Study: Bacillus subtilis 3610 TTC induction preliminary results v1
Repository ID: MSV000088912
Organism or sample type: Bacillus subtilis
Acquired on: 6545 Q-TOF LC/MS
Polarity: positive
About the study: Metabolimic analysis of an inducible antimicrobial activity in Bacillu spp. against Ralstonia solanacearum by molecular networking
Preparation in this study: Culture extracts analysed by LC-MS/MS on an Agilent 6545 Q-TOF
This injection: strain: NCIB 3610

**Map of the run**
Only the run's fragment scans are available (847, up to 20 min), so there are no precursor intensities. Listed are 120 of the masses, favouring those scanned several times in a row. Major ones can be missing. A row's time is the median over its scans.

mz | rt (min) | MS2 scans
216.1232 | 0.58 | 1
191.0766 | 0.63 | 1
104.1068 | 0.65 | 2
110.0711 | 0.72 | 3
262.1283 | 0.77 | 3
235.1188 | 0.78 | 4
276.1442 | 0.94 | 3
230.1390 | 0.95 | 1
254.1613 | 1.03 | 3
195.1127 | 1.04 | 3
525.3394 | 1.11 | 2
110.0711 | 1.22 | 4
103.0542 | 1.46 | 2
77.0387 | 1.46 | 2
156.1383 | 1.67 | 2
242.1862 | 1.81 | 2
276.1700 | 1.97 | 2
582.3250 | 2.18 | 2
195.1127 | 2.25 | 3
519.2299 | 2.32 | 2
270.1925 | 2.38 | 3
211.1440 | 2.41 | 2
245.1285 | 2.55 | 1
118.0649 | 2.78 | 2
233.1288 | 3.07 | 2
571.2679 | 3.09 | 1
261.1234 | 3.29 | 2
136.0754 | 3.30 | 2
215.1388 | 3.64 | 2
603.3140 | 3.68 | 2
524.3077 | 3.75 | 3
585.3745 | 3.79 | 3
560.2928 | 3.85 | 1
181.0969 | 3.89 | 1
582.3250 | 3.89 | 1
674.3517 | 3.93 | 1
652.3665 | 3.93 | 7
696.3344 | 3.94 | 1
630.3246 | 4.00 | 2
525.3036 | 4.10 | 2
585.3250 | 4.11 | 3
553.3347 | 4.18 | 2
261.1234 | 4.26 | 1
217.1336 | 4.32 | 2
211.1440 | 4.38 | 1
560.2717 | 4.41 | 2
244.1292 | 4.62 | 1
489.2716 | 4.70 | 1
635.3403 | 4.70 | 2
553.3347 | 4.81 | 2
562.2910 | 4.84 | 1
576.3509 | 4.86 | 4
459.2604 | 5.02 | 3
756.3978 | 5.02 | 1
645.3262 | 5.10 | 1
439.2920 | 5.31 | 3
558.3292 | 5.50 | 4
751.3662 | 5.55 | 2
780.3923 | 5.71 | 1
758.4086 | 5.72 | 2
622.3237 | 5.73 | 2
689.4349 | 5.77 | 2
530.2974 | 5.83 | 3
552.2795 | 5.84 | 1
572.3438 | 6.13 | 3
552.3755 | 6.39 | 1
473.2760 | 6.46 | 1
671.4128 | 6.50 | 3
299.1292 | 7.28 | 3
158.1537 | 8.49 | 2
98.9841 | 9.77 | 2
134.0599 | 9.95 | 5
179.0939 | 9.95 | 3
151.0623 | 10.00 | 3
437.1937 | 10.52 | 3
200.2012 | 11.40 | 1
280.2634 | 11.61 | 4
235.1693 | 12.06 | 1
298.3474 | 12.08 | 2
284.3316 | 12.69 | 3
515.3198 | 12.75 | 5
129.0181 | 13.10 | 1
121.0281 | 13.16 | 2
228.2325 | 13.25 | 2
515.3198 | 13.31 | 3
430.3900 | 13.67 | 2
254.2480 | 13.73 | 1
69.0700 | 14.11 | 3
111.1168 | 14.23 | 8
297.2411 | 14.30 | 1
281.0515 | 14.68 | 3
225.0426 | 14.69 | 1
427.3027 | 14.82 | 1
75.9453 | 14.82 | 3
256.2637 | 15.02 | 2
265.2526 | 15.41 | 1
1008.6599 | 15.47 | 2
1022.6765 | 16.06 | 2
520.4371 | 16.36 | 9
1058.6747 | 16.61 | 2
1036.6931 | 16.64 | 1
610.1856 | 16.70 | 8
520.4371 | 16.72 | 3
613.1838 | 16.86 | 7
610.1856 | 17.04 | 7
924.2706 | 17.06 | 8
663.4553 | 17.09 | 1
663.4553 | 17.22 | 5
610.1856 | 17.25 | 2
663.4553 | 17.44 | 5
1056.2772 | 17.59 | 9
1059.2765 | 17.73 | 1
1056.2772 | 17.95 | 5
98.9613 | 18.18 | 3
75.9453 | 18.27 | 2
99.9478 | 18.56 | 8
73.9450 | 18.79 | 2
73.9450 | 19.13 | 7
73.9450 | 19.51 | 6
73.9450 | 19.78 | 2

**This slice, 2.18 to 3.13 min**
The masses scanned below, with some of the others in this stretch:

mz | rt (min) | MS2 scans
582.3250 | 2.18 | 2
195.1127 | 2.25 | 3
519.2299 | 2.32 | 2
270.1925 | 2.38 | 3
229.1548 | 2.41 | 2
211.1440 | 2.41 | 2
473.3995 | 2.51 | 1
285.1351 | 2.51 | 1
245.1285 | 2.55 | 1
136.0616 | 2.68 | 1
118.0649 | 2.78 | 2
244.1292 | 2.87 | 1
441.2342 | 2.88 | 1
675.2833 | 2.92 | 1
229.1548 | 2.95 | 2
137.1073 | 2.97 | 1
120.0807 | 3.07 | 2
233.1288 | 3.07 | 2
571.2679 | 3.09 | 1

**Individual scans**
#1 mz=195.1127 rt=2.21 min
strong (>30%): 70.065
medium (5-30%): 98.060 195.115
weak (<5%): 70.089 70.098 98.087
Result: Likely formula C10H14N2O2 ([M+H]+, ion C10H15N2O2+).
Annotated peaks: 70.065 C4H8N+; 98.060 C5H8NO+; 195.115 C10H15N2O2+ precursor
Candidates for C10H14N2O2 [M+H]+, with the chance of each: O=C1C2CCCN2C(=O)C2CCCN12 (0.34); something else (0.66)

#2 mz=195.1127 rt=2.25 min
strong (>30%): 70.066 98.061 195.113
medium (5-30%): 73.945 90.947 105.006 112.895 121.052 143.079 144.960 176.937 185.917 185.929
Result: Best ion formula, uncertain: C10H15N2O2+.

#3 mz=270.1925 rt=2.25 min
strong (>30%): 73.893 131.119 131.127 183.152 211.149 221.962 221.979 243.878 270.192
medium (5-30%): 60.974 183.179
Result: Best ion formula, uncertain: C12H24N5O2+. This scan alone may not settle the call. Some main peaks are unassigned, so the spectrum may be mixed.

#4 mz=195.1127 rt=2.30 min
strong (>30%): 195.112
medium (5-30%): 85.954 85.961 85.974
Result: Best ion formula, uncertain: C10H15N2O2+. This scan alone may not settle the call.

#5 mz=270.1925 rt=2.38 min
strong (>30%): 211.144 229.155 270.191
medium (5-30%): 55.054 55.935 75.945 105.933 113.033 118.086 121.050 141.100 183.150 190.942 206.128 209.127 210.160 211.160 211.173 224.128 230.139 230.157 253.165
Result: Best ion formula, uncertain: C12H24N5O2+. This scan alone may not settle the call.
Annotated peaks: 55.054 C4H7+; 118.086 C5H12NO2+; 121.050 C5H5N4+; 183.150 C10H19N2O+; 206.128 C11H16N3O+; 210.160 C11H20N3O+; 211.144 C11H19N2O2+; 224.128 C10H16N4O2+•; 253.165 C12H21N4O2+; 270.191 C12H24N5O2+ precursor
Candidates for C12H23N5O2 [M+H]+, with the chance of each: cyclo(L-Leu-Arg), CC(C)CC1NC(=O)C(CCCNC(=N)N)NC1=O (0.25); something else (0.75)

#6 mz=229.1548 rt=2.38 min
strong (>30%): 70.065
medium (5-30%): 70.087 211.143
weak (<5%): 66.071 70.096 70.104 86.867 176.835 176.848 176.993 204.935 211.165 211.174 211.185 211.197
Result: Likely formula C11H20N2O3 ([M+H]+, ion C11H21N2O3+).
Annotated peaks: 70.065 C4H8N+; 211.143 C11H19N2O2+

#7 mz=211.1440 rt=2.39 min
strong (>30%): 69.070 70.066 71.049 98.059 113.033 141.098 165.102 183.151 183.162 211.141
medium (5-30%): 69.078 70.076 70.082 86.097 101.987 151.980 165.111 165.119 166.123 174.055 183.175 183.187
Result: Precursor loses CH3NO to 166.123, C2H6O to 165.102.

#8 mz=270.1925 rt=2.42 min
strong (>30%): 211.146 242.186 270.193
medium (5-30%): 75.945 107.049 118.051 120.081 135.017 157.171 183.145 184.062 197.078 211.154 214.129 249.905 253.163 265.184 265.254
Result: Precursor loses C4H8 to 214.129.

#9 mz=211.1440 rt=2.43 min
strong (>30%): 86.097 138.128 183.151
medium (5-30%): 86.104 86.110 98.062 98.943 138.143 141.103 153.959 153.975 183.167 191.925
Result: [M+H]+ of C11H18N2O2; a weak lead is Cyclo(proline-leucine), CC(C)CC1NC(=O)C2CCCN2C1=O or something close to it.

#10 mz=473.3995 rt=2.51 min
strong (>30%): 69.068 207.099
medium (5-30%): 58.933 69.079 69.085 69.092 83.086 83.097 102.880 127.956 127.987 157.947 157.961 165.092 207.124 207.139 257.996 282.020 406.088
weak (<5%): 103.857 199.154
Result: Ion formula C31H53O3+; adduct and structure open. This scan alone may not settle the call. Some main peaks are unassigned, so the spectrum may be mixed.

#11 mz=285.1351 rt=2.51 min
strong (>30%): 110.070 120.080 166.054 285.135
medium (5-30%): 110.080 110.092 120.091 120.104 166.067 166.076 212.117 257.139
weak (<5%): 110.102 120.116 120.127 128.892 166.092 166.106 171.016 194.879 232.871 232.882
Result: Not annotated.

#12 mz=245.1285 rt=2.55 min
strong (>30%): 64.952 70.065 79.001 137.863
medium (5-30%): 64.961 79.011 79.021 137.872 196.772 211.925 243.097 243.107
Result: Likely formula C14H16N2O2 ([M+H]+, ion C14H17N2O2+). Some main peaks are unassigned, so the spectrum may be mixed.

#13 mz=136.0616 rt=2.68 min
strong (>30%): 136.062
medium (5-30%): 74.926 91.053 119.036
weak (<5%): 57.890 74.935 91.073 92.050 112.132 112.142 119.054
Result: Precursor loses NH3 to 119.036.

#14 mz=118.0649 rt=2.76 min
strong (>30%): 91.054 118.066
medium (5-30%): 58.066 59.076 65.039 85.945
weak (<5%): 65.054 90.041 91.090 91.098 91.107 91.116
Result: Ion formula C8H8N+; adduct and structure open.
Annotated peaks: 65.039 C5H5+; 91.054 C7H7+; 118.066 C8H8N+ precursor

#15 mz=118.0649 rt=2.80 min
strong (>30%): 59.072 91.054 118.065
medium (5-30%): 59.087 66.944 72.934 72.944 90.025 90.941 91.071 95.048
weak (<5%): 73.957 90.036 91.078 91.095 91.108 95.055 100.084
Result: Precursor loses HCN to 91.054.

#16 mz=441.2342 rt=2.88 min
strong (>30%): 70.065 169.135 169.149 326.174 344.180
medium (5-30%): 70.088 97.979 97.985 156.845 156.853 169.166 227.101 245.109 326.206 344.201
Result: Best ion formula, uncertain: C20H33N4O7+.
Annotated peaks: 70.065 C4H8N+; 245.109 C5H17N4O7+; 326.206 C16H28N3O4+; 344.180 C15H26N3O6+
Candidates for C20H32N4O7 [M+H]+, with the chance of each: CC(C)C(N)C(=O)N1CCCC1C(=O)N1CCCC1C(=O)NC(CCC(=O)O)C(=O)O (in silico) (0.04); CC(C)C(N)C(=O)N1CCCC1C(=O)NC(CCC(=O)O)C(=O)N1CCCC1C(=O)O (in silico) (0.03); CC(C)C(NC(=O)C1CCCN1C(=O)C(N)CCC(=O)O)C(=O)N1CCCC1C(=O)O (in silico) (0.03); something else (0.90)

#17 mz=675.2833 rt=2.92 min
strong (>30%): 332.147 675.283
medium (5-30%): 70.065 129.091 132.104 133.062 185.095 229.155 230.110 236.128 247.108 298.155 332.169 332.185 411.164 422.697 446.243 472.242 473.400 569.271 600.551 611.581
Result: Unknown.

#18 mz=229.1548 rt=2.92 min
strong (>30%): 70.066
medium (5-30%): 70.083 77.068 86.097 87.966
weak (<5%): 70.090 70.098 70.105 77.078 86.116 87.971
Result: Likely formula C11H20N2O3 ([M+H]+, ion C11H21N2O3+).
Annotated peaks: 70.066 C4H8N+; 86.097 C5H12N+
Candidates for C11H20N2O3 [M+H]+, with the chance of each: Pro-ile, CCC(C)C(NC(=O)C1CCCN1)C(=O)O (0.23); something else (0.77)

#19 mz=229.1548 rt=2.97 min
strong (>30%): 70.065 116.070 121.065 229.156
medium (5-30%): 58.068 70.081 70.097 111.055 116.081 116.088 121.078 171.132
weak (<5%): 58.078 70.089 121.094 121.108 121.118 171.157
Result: Likely formula C11H20N2O3 ([M+H]+, ion C11H21N2O3+).
Annotated peaks: 70.065 C4H8N+; 111.055 C5H7N2O+; 116.070 C5H10NO2+; 121.065 C8H9O+; 229.156 C11H21N2O3+ precursor

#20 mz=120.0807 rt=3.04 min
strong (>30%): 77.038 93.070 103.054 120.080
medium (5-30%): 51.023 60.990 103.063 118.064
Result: Ion formula C8H10N+; adduct and structure open.
Annotated peaks: 51.023 C4H3+; 77.038 C6H5+; 93.070 C7H9+; 103.054 C8H7+; 120.080 C8H10N+ precursor

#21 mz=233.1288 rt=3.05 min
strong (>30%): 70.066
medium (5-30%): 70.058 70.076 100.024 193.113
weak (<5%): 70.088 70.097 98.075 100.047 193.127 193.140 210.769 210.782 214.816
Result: Best ion formula, uncertain: C13H17N2O2+.
Annotated peaks: 70.066 C4H8N+

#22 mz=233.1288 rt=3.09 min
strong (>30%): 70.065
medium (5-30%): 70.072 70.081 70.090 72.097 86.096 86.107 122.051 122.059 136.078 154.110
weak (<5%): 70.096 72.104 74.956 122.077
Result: Best ion formula, uncertain: C13H17N2O2+.
Annotated peaks: 70.065 C4H8N+; 86.096 C5H12N+; 122.059 C7H8NO+

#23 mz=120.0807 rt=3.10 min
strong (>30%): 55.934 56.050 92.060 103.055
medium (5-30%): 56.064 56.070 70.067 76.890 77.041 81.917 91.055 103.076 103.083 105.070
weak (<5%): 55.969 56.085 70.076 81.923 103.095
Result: Ion formula C8H10N+; adduct and structure open.

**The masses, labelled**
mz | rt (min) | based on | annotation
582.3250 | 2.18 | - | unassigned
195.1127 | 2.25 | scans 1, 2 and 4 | probably C10H14N2O2 [M+H]+
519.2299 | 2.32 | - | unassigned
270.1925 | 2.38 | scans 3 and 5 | tentatively C12H24N5O2+ (the spectrum may be mixed)
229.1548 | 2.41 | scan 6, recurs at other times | probably C11H20N2O3 [M+H]+ (perhaps background, or a peak's tail)
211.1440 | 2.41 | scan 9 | tentatively Cyclo(proline-leucine) or an isomer, C11H18N2O2 [M+H]+
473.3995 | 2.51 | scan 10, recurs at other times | probably C31H53O3+ (the spectrum may be mixed) (perhaps background, or a peak's tail)
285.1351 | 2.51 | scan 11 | unassigned
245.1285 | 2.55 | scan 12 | probably C14H16N2O2 [M+H]+ (the spectrum may be mixed)
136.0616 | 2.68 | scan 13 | unassigned
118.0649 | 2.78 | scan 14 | C8H8N+
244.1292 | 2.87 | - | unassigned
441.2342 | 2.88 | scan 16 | tentatively C20H33N4O7+
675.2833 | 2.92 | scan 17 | unassigned
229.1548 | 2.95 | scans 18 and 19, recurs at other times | probably C11H20N2O3 [M+H]+ (perhaps background, or a peak's tail)
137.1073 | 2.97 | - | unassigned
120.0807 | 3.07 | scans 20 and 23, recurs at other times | C8H10N+ (perhaps background, or a peak's tail)
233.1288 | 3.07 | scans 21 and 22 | tentatively C13H17N2O2+
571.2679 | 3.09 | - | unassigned